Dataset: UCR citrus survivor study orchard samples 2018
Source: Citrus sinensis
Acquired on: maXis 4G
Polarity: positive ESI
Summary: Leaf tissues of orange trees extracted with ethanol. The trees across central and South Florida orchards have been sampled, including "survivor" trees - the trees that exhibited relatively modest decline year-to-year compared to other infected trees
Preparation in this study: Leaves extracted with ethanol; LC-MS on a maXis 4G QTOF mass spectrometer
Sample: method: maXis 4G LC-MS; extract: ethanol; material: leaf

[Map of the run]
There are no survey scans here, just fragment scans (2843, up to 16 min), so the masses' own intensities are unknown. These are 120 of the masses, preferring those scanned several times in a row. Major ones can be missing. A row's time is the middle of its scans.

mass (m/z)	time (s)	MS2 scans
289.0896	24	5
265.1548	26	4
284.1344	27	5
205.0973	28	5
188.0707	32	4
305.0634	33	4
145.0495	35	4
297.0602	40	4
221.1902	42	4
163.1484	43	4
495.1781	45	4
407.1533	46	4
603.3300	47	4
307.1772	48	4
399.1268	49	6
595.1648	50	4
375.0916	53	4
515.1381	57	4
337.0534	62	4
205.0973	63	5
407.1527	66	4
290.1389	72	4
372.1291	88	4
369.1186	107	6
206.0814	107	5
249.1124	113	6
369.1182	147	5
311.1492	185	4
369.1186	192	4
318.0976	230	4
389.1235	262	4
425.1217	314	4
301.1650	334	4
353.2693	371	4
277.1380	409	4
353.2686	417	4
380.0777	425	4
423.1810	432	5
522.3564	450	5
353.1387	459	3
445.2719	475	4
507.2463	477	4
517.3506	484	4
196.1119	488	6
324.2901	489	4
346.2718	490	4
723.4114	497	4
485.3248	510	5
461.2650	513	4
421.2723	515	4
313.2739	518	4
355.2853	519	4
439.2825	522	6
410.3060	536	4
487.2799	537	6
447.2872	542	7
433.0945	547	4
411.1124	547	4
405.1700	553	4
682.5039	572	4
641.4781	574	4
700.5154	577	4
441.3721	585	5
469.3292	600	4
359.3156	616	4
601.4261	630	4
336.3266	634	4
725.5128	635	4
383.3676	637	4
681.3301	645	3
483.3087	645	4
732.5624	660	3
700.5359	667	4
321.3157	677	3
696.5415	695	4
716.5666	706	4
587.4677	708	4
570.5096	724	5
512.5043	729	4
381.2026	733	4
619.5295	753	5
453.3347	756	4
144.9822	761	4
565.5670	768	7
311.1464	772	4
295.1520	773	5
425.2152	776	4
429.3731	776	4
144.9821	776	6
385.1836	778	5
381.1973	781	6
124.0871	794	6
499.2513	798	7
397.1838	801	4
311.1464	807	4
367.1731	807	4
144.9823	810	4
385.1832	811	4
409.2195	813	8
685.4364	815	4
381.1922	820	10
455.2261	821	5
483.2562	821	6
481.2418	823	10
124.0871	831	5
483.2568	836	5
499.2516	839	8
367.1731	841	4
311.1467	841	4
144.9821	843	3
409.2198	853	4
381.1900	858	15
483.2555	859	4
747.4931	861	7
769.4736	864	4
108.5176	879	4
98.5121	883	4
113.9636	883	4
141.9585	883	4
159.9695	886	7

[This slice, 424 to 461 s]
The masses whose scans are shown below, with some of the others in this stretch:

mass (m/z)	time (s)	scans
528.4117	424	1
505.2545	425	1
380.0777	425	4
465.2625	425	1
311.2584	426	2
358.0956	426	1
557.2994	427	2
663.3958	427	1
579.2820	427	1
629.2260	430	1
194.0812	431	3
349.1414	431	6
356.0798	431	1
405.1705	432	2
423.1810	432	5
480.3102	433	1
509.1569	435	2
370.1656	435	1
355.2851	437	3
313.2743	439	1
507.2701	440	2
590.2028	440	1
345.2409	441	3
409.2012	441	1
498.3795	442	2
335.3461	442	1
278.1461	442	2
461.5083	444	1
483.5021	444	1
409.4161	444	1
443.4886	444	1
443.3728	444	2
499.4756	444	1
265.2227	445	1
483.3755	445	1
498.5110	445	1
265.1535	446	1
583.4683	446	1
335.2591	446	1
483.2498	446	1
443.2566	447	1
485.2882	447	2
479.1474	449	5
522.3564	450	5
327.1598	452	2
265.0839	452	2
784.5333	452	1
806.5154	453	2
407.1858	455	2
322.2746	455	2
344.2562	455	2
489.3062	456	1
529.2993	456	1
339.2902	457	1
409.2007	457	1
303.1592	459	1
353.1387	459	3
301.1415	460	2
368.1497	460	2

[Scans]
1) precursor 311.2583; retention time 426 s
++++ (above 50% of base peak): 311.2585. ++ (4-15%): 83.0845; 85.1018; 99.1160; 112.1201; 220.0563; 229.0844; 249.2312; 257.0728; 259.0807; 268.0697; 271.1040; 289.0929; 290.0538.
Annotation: Best ion formula, uncertain: C19H35O3+.

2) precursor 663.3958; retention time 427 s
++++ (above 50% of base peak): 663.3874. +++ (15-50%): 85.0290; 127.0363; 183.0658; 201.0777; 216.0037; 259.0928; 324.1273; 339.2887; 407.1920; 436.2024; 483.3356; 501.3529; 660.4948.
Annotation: Mass differences fit C12H20O10 to 339.2887. Small ions: 85.0290 C4H5O2+.

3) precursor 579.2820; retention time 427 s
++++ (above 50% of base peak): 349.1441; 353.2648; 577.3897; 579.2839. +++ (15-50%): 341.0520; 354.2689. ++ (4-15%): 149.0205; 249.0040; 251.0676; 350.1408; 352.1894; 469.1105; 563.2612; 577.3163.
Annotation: Best ion formula, uncertain: C25H48NaO11S+. This scan alone may not settle the call.

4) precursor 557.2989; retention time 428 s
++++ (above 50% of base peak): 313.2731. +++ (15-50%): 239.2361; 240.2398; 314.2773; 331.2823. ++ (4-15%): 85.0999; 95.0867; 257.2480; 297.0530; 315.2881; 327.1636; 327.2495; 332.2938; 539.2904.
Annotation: Tentatively the lipid SQMG 16:0 (C25H48O11S, [M+H]+). This scan alone may not settle the call. Estimated probability 0.61.
Peak assignments: 539.2904: C25H47O10S+ (H2O lost) | 327.1636: C13H27O9+ | 315.2881: C19H39O3+ | 313.2731: C19H37O3+ | 257.2480: C16H33O2+ | 239.2361: C16H31O+

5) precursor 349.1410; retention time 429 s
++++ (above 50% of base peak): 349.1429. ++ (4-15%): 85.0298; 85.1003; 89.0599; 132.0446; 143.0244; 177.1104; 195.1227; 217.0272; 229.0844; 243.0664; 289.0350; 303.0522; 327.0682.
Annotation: Best ion formula, uncertain: C20H22NaO4+. This scan alone may not settle the call.

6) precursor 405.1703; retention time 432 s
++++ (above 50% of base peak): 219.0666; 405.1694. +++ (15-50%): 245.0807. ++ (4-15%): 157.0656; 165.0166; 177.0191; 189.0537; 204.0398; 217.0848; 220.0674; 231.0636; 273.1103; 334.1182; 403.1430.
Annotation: Best ion formula, uncertain: C25H25O5+. Another ion of the same compound would help confirm this.

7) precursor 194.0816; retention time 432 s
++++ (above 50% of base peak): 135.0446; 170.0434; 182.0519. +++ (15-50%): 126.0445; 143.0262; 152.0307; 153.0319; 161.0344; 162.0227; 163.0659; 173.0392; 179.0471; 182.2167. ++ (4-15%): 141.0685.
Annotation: Best ion formula, uncertain: C10H12NO3+. This scan alone may not settle the call. Some main peaks are unassigned, so the spectrum may be mixed.

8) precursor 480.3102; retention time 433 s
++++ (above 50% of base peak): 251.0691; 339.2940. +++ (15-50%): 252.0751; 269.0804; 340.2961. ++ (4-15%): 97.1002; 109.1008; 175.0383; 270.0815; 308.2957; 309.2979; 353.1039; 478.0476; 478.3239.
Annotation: Best ion formula, uncertain: C23H47NO7P+.

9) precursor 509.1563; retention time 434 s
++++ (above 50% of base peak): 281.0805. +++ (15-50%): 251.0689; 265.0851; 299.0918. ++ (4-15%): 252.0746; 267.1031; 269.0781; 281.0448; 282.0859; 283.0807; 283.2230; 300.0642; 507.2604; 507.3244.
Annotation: Reads as metal adduct ion. Estimated probability 0.57.

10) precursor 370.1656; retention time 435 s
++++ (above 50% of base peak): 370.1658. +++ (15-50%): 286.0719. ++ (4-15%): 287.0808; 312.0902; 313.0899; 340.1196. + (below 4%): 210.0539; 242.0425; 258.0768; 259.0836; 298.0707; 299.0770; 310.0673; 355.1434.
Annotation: Likely formula C21H23NO5 ([M+H]+, ion C21H24NO5+). Estimated probability 0.95. Class: Quinolines and derivatives.
Peak assignments: 370.1658: C21H24NO5+ (precursor) | 340.1196: C19H18NO5+ (C2H6 lost) | 298.0707: C16H12NO5+ (C5H12 lost) | 286.0719: C15H12NO5+ (C6H12 lost) | 259.0836: C14H13NO4+• | 258.0768: C14H12NO4+ | 210.0539: C13H8NO2+

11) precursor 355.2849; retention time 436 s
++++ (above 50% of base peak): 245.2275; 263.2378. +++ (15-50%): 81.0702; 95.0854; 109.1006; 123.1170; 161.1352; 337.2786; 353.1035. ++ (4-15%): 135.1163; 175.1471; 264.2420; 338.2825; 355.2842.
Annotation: Likely formula C21H38O4 ([M+H]+, ion C21H39O4+). Estimated probability 0.96. Class: Fatty Acyls.
Peak assignments: 355.2842: C21H39O4+ (precursor) | 263.2378: C18H31O+ (C3H8O3 lost) | 245.2275: C18H29+ | 135.1163: C10H15+ | 123.1170: C9H15+ | 109.1006: C8H13+ | 95.0854: C7H11+ | 81.0702: C6H9+

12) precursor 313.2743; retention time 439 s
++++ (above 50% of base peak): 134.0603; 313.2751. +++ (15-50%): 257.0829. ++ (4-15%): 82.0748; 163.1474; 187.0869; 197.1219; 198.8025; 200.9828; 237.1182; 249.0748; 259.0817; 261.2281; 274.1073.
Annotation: Best ion formula, uncertain: C19H37O3+. This scan alone may not settle the call.

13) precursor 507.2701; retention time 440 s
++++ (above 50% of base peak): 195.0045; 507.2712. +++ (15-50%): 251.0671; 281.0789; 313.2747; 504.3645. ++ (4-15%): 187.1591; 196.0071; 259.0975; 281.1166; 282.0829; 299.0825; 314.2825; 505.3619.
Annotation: Tentatively the lipid LPG 16:0 (C22H45O9P, [M+Na]+). Estimated probability 0.69.
Peak assignments: 507.2712: C22H45NaO9P+ (precursor) | 313.2747: C19H37O3+ | 281.0789: C10H18O7P+

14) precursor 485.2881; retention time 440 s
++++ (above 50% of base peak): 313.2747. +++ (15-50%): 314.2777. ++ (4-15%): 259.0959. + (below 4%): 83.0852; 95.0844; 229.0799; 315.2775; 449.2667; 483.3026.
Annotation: Likely the lipid LPG 16:0 (C22H45O9P, [M+H]+). This scan alone may not settle the call. Estimated probability 0.70.
Peak assignments: 313.2747: C19H37O3+

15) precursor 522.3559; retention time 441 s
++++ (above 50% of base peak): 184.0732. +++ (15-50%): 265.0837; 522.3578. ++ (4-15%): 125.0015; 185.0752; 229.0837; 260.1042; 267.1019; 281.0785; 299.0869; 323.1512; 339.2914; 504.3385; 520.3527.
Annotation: Ion formula C26H53NO7P+; adduct and structure open. Estimated probability 1.00. Class: Glycerophospholipids.
Peak assignments: 281.0785: C10H18O7P+ | 265.0837: C10H18O6P+ | 260.1042: C11H19NO4P+ | 229.0837: C7H18O6P+ | 184.0732: C5H15NO4P+

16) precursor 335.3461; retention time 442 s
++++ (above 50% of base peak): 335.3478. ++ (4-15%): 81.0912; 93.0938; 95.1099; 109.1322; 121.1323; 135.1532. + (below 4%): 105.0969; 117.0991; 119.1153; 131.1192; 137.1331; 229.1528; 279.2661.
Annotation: Not annotated.

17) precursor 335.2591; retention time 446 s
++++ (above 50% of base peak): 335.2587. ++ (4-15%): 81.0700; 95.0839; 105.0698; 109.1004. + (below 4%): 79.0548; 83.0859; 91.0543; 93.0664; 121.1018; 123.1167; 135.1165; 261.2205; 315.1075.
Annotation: Ion formula C21H35O3+; adduct and structure open. Estimated probability 0.92.
Peak assignments: 335.2587: C21H35O3+ (precursor) | 261.2205: C18H29O+ (C3H6O2 lost) | 135.1165: C10H15+ | 123.1167: C9H15+ | 121.1018: C9H13+ | 109.1004: C8H13+ | 105.0698: C8H9+ | 91.0543: C7H7+ | 83.0859: C6H11+ | 81.0700: C6H9+ | 79.0548: C6H7+

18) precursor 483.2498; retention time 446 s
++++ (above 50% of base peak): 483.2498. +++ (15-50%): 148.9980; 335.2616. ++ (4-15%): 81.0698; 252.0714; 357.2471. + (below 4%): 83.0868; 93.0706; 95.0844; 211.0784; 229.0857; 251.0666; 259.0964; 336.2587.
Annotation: Small ions: 93.0706 C7H9+, 81.0698 C6H9+.

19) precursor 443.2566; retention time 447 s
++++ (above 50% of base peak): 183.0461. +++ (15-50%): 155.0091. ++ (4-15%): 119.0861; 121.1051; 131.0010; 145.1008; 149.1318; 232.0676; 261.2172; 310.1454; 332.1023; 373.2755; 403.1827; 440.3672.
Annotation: Small ions: 149.1318 C11H17+, 145.1008 C11H13+, 119.0861 C9H11+.

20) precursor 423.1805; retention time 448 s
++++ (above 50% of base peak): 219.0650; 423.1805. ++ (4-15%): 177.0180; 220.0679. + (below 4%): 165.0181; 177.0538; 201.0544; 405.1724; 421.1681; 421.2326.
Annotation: Likely formula C25H26O6 ([M+H]+, ion C25H27O6+). Estimated probability 0.79.
Peak assignments: 423.1805: C25H27O6+ (precursor) | 219.0650: C12H11O4+ | 177.0538: C10H9O3+ | 177.0180: C9H5O4+

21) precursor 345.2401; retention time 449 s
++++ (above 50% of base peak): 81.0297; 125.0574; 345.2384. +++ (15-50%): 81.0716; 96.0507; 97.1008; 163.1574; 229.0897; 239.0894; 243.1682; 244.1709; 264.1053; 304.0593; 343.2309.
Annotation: Best ion formula, uncertain: C20H34NaO3+. Some main peaks are unassigned, so the spectrum may be mixed.

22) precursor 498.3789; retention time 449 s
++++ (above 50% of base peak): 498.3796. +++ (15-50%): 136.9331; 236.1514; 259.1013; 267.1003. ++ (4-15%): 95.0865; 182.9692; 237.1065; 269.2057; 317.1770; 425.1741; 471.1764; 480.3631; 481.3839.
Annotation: Best ion formula, uncertain: C28H52NO6+.

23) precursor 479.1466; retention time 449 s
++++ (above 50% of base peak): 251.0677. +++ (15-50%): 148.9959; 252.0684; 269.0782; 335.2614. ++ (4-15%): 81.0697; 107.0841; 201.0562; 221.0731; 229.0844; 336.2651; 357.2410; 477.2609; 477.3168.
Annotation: Ion formula C28H24NaO6+; adduct and structure open. This scan alone may not settle the call. Estimated probability 0.97.
Peak assignments: 269.0782: C14H14NaO4+ | 251.0677: C14H12NaO3+ | 229.0844: C12H14NaO3+ | 81.0697: C6H9+

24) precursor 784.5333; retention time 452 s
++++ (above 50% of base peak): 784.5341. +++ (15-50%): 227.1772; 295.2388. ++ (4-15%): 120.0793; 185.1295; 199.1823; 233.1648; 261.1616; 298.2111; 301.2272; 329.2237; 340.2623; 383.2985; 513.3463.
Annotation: No annotation.

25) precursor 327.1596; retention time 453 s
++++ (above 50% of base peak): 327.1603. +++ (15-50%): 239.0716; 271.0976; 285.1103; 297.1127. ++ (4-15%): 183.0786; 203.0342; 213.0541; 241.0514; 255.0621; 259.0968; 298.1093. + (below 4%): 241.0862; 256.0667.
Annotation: Likely formula C20H22O4 ([M+H]+, ion C20H23O4+). This scan alone may not settle the call. Estimated probability 0.71.
Peak assignments: 297.1127: C18H17O4+ (C2H6 lost) | 271.0976: C16H15O4+ (C4H8 lost) | 259.0968: C15H15O4+ (C5H8 lost) | 241.0862: C15H13O3+ (C5H10O lost) | 213.0541: C13H9O3+ | 203.0342: C11H7O4+
Possible structures for C20H22O4 [M+H]+ (probability): 0.28 Dentatin, C=CC(C)(C)c1c2c(c(OC)c3ccc(=O)oc13)C=CC(C)(C)O2 | 0.09 C=CC(C)(C)c1c(OC)c2c(c3ccc(=O)oc13)OC(C)(C)C=C2 | 0.09 Pulverochromenol, CC(C)=CCc1c2c(cc3c(=O)cc(CO)oc13)C=CC(C)(C)O2 | 0.54 something else

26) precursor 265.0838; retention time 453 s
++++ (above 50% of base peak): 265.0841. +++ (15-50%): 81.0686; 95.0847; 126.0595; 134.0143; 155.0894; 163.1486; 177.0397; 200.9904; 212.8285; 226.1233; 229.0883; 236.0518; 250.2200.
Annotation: [M+Na]+ of C15H14O3; best candidate, uncertain: Mexenone, COc1ccc(C(=O)c2ccc(C)cc2)c(O)c1. Some main peaks are unassigned, so the spectrum may be mixed.

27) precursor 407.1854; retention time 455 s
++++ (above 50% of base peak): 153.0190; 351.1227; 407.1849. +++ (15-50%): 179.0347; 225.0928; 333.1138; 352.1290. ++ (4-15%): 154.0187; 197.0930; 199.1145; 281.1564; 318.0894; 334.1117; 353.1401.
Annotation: Likely formula C25H26O5 ([M+H]+, ion C25H27O5+). Estimated probability 0.81.
Peak assignments: 407.1849: C25H27O5+ (precursor) | 353.1401: C21H21O5+ (C4H6 lost) | 351.1227: C21H19O5+ (C4H8 lost) | 333.1138: C21H17O4+ (C4H10O lost) | 318.0894: C20H14O4+• | 179.0347: C9H7O4+ | 153.0190: C7H5O4+
Possible structures for C25H26O5 [M+H]+ (probability): 0.16 Sigmoidin E, CC(C)=CCc1cc(C2CC(=O)c3c(O)cc(O)cc3O2)cc2c1OC(C)(C)C=C2 | 0.84 something else

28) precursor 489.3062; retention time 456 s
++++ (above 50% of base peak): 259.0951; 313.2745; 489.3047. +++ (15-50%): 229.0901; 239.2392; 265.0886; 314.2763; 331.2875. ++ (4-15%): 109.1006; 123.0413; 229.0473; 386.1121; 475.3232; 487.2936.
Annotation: Mass differences fit C6H8O6 to 313.2745. Small ions: 109.1006 C8H13+.

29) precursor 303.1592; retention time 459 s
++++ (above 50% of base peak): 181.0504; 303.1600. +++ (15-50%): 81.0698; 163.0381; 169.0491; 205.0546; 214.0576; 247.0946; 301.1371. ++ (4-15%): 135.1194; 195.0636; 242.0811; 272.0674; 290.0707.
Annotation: Ion formula C18H23O4+; adduct and structure open.

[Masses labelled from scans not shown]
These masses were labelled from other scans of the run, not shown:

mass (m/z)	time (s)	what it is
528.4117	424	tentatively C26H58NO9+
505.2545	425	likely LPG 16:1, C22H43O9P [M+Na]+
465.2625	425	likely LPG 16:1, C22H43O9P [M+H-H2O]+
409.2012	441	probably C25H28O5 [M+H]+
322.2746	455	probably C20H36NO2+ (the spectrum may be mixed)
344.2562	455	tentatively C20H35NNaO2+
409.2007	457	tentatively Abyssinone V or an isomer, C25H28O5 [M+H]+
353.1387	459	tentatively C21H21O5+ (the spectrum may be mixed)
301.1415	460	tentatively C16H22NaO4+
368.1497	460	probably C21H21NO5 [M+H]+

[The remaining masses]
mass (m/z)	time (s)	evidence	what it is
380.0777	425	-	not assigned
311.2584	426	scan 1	tentatively C19H35O3+
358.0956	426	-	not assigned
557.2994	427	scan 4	tentatively SQMG 16:0, C25H48O11S [M+H]+
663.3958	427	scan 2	not assigned
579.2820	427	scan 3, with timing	probably [M+Na]+ of the molecule that gives 557.2994 (tentatively SQMG 16:0)
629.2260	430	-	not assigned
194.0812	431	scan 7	tentatively C10H12NO3+ (the spectrum may be mixed)
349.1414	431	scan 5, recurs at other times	tentatively C20H22NaO4+ (perhaps background, or a peak's tail)
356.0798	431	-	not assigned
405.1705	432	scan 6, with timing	probably [M+H-H2O]+ of the molecule that gives 423.1810 (C25H26O6)
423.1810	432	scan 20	probably C25H26O6 [M+H]+
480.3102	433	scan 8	tentatively C23H47NO7P+
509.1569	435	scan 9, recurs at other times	probably a metal adduct ion (perhaps background, or a peak's tail)
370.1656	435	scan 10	probably C21H23NO5 [M+H]+
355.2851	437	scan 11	probably C21H38O4 [M+H]+
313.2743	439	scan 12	tentatively C19H37O3+
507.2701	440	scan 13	tentatively LPG 16:0, C22H45O9P [M+Na]+
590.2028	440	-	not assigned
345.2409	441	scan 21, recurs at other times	tentatively C20H34NaO3+ (the spectrum may be mixed) (perhaps background, or a peak's tail)
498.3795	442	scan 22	tentatively C28H52NO6+
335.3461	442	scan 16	not assigned
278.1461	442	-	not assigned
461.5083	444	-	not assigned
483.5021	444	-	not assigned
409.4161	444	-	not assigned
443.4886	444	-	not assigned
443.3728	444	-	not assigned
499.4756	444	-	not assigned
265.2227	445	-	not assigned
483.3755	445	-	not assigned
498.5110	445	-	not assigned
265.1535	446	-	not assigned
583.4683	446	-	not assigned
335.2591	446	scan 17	C21H35O3+
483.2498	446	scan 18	not assigned
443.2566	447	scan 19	not assigned
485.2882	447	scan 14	likely LPG 16:0, C22H45O9P [M+H]+
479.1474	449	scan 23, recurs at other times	probably C28H24NaO6+ (perhaps background, or a peak's tail)
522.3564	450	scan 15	C26H53NO7P+
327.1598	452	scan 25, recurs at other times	probably C20H22O4 [M+H]+ (perhaps background, or a peak's tail)
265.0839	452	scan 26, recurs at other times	tentatively Mexenone, C15H14O3 [M+Na]+ (the spectrum may be mixed) (perhaps background, or a peak's tail)
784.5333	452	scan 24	not assigned
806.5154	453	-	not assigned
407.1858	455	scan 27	probably C25H26O5 [M+H]+
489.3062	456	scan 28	not assigned
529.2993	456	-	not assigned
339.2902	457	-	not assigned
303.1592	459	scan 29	probably C18H23O4+

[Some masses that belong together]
- At 427 s, 2 masses probably come from one molecule, tentatively SQMG 16:0 (C25H48O11S): 557.2994 [M+H]+ and 579.2820 [M+Na]+.
- At 432 s, 2 masses probably come from one molecule, C25H26O6: 423.1810 [M+H]+ and 405.1705 [M+H-H2O]+.